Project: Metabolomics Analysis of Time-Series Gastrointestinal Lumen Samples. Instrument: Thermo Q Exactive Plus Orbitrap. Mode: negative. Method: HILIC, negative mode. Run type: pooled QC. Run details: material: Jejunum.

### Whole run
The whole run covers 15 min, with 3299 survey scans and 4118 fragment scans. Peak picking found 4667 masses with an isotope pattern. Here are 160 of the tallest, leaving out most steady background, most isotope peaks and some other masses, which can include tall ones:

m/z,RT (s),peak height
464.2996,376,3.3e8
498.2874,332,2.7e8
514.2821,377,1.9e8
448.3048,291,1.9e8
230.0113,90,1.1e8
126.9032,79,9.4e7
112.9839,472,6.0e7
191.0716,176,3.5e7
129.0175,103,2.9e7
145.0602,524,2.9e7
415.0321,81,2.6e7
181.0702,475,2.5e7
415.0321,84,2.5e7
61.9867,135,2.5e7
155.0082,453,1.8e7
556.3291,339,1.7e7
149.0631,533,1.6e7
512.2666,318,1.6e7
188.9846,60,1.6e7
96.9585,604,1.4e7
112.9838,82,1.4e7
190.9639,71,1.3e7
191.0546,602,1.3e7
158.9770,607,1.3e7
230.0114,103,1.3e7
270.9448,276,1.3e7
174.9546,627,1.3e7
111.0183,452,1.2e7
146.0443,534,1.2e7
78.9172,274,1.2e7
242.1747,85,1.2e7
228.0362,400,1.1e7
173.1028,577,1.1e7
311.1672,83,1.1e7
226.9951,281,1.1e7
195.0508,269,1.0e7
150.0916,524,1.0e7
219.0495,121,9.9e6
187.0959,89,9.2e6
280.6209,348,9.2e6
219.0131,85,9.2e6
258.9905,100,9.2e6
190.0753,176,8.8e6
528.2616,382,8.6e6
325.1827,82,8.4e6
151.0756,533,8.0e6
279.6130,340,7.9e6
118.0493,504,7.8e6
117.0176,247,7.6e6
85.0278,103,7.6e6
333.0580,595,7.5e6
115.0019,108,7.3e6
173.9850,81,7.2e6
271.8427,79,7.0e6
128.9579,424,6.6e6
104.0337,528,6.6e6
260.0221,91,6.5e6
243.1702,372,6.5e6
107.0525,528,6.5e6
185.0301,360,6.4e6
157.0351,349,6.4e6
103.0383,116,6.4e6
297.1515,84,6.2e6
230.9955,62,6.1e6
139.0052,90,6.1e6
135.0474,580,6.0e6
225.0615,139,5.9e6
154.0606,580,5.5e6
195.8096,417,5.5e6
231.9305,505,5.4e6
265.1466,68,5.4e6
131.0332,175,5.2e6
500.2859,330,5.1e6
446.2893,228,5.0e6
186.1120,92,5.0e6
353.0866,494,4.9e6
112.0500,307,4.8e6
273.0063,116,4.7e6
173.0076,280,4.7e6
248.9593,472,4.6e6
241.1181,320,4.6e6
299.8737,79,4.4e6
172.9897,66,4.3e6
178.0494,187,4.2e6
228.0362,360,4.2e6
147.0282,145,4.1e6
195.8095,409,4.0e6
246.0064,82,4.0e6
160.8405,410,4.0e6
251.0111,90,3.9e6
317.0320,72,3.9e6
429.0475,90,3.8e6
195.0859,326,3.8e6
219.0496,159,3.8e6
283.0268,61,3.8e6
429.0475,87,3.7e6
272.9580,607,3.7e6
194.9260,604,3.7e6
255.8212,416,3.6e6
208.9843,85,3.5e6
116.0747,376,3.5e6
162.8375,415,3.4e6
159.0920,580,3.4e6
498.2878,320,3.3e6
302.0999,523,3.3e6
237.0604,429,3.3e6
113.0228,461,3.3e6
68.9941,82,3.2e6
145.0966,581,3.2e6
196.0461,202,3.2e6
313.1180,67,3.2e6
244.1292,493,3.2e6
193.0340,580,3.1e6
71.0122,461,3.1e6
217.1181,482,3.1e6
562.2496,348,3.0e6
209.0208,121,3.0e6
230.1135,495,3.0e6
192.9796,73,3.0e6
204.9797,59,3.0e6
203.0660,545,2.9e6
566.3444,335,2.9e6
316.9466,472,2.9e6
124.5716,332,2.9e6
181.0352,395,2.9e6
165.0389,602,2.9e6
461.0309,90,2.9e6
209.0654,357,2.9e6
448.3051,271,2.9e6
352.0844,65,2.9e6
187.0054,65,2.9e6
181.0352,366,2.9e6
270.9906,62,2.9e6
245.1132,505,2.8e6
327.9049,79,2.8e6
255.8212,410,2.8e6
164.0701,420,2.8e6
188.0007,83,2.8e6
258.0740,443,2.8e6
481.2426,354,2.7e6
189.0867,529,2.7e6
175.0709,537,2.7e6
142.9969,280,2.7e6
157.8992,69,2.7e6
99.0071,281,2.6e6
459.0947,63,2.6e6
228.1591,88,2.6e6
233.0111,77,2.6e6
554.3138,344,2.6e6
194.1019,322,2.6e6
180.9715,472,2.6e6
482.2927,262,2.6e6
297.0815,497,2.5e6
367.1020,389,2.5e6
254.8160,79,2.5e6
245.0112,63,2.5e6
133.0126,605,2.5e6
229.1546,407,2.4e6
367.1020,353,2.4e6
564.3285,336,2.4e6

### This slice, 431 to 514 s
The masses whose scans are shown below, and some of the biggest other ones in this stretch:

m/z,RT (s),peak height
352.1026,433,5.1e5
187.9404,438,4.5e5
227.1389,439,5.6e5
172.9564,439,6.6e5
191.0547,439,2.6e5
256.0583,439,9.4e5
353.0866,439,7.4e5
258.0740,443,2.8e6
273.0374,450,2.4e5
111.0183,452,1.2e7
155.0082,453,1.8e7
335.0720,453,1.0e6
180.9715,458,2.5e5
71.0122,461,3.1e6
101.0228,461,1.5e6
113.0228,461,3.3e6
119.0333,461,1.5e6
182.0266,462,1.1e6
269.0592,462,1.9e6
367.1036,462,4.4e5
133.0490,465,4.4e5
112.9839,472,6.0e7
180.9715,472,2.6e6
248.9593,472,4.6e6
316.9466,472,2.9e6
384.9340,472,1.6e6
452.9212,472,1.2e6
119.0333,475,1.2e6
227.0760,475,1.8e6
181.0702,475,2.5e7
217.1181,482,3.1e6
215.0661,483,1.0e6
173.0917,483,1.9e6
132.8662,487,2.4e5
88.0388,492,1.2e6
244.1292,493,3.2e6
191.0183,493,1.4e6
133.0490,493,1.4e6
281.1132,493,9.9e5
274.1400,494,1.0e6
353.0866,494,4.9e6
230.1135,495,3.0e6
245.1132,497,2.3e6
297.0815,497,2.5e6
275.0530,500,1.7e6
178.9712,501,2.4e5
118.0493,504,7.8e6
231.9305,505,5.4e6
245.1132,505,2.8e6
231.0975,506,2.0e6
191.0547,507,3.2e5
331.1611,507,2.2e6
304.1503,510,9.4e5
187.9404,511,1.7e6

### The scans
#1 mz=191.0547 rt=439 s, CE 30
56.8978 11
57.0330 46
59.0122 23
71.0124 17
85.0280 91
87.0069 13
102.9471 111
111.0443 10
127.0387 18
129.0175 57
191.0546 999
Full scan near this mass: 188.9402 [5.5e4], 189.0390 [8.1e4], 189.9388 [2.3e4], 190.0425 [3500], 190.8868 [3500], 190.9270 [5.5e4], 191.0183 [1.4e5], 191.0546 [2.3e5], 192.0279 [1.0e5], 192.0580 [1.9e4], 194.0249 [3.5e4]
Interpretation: Tentative composition C7H11O6-.

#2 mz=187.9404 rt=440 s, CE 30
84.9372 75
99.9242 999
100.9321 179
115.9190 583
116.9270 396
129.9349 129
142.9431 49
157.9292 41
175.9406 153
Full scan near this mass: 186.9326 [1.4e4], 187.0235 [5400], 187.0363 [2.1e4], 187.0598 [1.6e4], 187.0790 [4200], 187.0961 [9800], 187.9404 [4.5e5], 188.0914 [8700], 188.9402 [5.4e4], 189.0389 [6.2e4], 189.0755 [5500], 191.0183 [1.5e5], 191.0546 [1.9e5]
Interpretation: Likely inorganic or metal-containing ion.

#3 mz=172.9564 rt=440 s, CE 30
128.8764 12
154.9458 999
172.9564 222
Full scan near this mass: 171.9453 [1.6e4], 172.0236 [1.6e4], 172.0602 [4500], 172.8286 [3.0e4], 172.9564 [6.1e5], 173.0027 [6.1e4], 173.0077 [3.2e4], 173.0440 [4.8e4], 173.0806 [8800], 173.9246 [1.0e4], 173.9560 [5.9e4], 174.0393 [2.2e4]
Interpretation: Likely inorganic or metal-containing ion. This scan alone may not settle the call.

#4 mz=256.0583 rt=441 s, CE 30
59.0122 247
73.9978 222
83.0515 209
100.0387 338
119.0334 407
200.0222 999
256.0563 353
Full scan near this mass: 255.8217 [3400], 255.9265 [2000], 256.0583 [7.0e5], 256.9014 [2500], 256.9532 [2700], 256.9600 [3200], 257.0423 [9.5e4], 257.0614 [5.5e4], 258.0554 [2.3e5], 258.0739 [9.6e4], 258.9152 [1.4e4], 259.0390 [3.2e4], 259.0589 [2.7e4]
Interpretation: Tentative composition C8H15ClNO6-.

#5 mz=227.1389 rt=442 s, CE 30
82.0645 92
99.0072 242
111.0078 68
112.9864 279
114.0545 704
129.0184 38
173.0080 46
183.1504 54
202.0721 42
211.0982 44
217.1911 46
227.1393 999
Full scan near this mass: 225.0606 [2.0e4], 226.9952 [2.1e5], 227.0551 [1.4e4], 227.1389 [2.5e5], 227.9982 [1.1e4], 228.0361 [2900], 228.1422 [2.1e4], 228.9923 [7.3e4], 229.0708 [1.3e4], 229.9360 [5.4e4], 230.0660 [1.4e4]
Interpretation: Tentatively Leucylproline, CC(C)CC(N)C(=O)N1CCCC1C(=O)O or a related isomer (C11H20N2O3, [M-H]-). Class: Carboxylic acids and derivatives.

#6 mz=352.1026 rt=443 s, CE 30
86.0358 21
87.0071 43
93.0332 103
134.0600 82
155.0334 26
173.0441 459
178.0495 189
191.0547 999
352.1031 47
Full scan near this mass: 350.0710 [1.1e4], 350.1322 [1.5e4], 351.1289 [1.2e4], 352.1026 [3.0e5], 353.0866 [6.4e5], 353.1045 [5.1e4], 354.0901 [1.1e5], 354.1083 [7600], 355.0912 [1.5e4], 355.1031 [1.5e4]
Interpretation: C16H18NO8-; most likely C16H19NO8 as [M-H]-. No structure assigned.
Possible structures for C16H19NO8 [M-H]- (probability): 0.09 Nc1cc(C=CC(=O)OC2CC(O)(C(=O)O)CC(O)C2O)ccc1O; 0.06 Nc1ccc(C=CC(=O)OC2C(O)CC(O)(C(=O)O)CC2O)cc1O; 0.05 Nc1cc(C=CC(=O)OC2C(O)CC(O)(C(=O)O)CC2O)ccc1O; 0.05 Nc1ccc(C=CC(=O)OC2CC(O)(C(=O)O)CC(O)C2O)cc1O; 0.75 other

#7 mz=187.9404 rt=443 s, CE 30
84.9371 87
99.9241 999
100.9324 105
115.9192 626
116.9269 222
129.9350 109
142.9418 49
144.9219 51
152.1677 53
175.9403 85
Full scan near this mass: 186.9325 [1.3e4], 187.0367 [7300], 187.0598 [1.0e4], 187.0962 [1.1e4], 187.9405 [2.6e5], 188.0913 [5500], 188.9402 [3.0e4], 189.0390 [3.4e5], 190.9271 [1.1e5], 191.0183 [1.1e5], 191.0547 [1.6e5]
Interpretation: Likely inorganic or metal-containing ion.

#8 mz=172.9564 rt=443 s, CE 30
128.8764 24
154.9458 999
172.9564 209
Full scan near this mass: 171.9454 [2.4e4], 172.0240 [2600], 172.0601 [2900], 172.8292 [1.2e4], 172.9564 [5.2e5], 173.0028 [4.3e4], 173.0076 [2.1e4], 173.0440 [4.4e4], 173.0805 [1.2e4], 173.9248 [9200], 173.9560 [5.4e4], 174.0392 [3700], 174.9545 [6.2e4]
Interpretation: Likely inorganic or metal-containing ion. This scan alone may not settle the call.

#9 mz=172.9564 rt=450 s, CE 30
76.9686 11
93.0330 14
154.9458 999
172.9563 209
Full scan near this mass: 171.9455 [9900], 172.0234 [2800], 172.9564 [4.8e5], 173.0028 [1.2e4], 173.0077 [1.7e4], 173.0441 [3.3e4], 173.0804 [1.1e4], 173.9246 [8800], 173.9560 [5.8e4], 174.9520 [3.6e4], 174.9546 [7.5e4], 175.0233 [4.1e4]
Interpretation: Likely inorganic or metal-containing ion. This scan alone may not settle the call.

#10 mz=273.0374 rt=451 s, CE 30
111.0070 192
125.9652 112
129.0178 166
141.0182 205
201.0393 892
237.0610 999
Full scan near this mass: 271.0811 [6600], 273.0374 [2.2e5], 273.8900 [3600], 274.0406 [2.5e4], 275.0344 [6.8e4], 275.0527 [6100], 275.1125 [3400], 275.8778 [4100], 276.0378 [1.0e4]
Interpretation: C8H14ClO8-; most likely C8H14O8 as [M+Cl]-. No structure assigned.
Possible structures for C8H14O8 [M+Cl]- (probability): 0.06 3,4,5-trihydroxy-6-(1,2,3-trihydroxypropyl)oxan-2-one, O=C1OC(C(O)C(O)CO)C(O)C(O)C1O; 0.06 O=C1OC(C(O)C(O)C(O)CO)C(O)C1O; 0.05 O=C(O)C(=O)CC(O)C(O)C(O)C(O)CO; 0.05 1,2,3,6,7,8-hexahydroxyoctane-4,5-dione, O=C(C(=O)C(O)C(O)CO)C(O)C(O)CO; 0.05 3-Deoxy-manno-oct-2-ulosonic acid, O=C(O)C1(O)CC(O)C(O)C(C(O)CO)O1; 0.73 other

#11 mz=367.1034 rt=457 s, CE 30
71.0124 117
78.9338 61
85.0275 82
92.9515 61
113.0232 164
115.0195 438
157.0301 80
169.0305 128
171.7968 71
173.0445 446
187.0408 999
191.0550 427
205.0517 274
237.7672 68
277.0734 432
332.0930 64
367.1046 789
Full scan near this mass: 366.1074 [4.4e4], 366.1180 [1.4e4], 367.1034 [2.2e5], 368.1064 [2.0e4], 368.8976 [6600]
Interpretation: Losses from the precursor: C6H10O5 to 205.0517, C6H12O6 to 187.0408. Small ions: 113.0232 C5H5O3-, 71.0124 C3H3O2-.

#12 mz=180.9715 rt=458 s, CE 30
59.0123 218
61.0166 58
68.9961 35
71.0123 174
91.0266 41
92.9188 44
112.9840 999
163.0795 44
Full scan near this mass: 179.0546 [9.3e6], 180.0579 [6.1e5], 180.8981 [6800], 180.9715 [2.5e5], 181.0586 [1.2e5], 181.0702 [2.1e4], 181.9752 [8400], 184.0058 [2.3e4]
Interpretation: Likely inorganic or metal-containing ion. This scan alone may not settle the call.

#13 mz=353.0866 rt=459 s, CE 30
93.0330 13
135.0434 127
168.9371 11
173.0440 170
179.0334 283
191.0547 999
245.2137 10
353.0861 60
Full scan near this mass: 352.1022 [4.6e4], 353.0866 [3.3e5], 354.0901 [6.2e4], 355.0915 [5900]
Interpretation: Likely Chlorogenic Acid, O=C(C=Cc1ccc(O)c(O)c1)OC1CC(O)(C(=O)O)CC(O)C1O (C16H18O9, [M-H]-). Class: Cinnamic acids and derivatives.
Possible structures for C16H18O9 [M-H]- (probability): 0.84 Chlorogenic Acid, O=C(C=Cc1ccc(O)c(O)c1)OC1CC(O)(C(=O)O)CC(O)C1O; 0.04 Cryptochlorogenic acid, O=C(C=Cc1ccc(O)c(O)c1)OC1C(O)CC(O)(C(=O)O)CC1O; 0.12 other

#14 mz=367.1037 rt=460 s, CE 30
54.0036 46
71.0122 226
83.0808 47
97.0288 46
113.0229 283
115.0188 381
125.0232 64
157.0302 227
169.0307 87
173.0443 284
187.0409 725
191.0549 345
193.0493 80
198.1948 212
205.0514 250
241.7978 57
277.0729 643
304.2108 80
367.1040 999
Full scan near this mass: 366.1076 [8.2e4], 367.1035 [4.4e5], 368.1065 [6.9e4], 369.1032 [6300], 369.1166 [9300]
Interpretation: Formula candidates: C14H23O9S-, score 0.35. Losses from the precursor: C6H10O5 to 205.0514, C6H12O6 to 187.0409. Small ions: 113.0229 C5H5O3-, 71.0122 C3H3O2-.

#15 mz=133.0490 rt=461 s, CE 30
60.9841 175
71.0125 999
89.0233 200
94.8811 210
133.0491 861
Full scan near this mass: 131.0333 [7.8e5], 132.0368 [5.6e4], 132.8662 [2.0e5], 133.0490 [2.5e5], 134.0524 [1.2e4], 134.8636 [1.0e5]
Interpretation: The ion is C5H9O4-. This scan alone may not settle the call.

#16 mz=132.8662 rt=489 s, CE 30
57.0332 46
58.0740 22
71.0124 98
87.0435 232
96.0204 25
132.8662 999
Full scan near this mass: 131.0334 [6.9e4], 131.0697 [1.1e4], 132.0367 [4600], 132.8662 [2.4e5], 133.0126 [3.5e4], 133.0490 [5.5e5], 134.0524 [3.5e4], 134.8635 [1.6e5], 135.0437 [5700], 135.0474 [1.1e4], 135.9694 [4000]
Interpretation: Unknown. The spectrum may be mixed.

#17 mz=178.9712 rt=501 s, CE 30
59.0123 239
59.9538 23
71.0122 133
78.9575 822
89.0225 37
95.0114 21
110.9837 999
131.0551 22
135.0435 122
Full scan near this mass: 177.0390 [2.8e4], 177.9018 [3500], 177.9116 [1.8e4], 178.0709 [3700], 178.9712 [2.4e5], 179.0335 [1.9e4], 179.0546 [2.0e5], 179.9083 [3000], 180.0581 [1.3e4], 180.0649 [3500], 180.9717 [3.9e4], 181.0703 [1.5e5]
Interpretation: Not annotated.

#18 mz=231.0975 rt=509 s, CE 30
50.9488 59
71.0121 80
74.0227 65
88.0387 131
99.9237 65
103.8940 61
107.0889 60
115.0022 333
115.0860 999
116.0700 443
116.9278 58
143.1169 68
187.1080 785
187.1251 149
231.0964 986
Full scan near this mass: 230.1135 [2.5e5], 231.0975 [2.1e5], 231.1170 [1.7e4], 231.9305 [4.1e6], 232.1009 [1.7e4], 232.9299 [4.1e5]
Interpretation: The ion is C9H15N2O5-. Class: Carboxylic acids and derivatives.

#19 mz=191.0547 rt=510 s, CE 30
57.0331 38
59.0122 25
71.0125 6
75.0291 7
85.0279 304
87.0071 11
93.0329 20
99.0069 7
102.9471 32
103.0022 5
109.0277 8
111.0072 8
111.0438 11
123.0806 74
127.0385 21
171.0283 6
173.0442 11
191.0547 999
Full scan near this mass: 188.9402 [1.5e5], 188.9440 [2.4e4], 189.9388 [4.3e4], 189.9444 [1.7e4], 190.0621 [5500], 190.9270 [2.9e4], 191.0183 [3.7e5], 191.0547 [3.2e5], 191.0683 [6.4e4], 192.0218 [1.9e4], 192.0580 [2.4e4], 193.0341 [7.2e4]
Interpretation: [M-H]- of C7H12O6. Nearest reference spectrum Quinic acid, O=C(O)C1(O)CC(O)C(O)C(O)C1; the fit is partial, so an isomer is as likely.

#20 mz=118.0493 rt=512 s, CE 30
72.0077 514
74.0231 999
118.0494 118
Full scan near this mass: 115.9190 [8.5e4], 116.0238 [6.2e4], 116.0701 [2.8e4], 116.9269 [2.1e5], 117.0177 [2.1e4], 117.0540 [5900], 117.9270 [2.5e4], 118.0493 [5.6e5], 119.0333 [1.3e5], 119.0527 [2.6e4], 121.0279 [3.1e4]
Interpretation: [M-H]- of C4H9NO3: threonine, CC(O)C(N)C(=O)O. Class: Carboxylic acids and derivatives.
Possible structures for C4H9NO3 [M-H]- (probability): 0.93 threonine, CC(O)C(N)C(=O)O; 0.07 other

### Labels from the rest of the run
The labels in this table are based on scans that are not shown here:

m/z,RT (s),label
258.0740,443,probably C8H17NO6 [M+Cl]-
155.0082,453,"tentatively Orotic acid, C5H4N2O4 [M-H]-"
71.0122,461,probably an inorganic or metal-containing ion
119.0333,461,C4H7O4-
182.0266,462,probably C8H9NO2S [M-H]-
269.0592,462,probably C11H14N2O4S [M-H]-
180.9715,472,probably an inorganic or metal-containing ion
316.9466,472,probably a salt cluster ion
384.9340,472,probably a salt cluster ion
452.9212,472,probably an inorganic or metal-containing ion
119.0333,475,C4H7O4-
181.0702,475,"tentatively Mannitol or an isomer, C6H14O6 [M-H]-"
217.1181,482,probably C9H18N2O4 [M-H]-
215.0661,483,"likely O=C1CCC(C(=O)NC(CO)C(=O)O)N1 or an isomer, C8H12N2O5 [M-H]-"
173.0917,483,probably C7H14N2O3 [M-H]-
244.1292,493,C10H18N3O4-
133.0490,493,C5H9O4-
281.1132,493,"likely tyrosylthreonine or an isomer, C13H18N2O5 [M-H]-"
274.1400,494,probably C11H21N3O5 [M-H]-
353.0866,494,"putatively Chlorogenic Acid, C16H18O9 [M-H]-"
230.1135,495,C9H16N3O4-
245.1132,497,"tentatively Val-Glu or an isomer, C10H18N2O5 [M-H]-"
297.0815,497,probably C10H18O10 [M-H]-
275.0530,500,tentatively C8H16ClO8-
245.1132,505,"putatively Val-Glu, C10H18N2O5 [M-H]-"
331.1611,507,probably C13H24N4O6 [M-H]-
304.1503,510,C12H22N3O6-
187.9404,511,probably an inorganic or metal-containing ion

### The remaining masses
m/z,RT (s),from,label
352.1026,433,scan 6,probably C16H19NO8 [M-H]-
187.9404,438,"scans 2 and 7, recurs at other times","probably an inorganic or metal-containing ion (perhaps background, or a peak's tail)"
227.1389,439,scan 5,"tentatively Leucylproline or an isomer, C11H20N2O3 [M-H]-"
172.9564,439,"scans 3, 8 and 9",probably an inorganic or metal-containing ion
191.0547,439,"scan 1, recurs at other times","tentatively C7H11O6- (perhaps background, or a peak's tail)"
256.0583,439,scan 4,tentatively C8H15ClNO6-
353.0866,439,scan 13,"likely Chlorogenic Acid, C16H18O9 [M-H]-"
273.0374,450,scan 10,probably C8H14O8 [M+Cl]-
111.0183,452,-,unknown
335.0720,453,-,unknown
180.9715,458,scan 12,probably an inorganic or metal-containing ion
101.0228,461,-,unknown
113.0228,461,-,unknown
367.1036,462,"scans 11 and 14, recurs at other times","unknown (perhaps background, or a peak's tail)"
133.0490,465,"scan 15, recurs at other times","probably C5H9O4- (perhaps background, or a peak's tail)"
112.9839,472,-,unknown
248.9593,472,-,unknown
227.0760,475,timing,probably [M+HCOO]- of the molecule that gives 181.0702 (tentatively Mannitol or an isomer)
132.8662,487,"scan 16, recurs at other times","unknown (perhaps background, or a peak's tail)"
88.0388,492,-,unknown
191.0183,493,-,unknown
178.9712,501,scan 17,unknown
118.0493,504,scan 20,"threonine, C4H9NO3 [M-H]-"
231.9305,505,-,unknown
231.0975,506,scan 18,C9H15N2O5-
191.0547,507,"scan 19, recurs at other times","tentatively Quinic acid or an isomer, C7H12O6 [M-H]- (perhaps background, or a peak's tail)"

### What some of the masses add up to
- At 475 s, 2 masses probably come from one molecule, tentatively Mannitol or an isomer (C6H14O6): 181.0702 [M-H]- and 227.0760 [M+HCOO]-.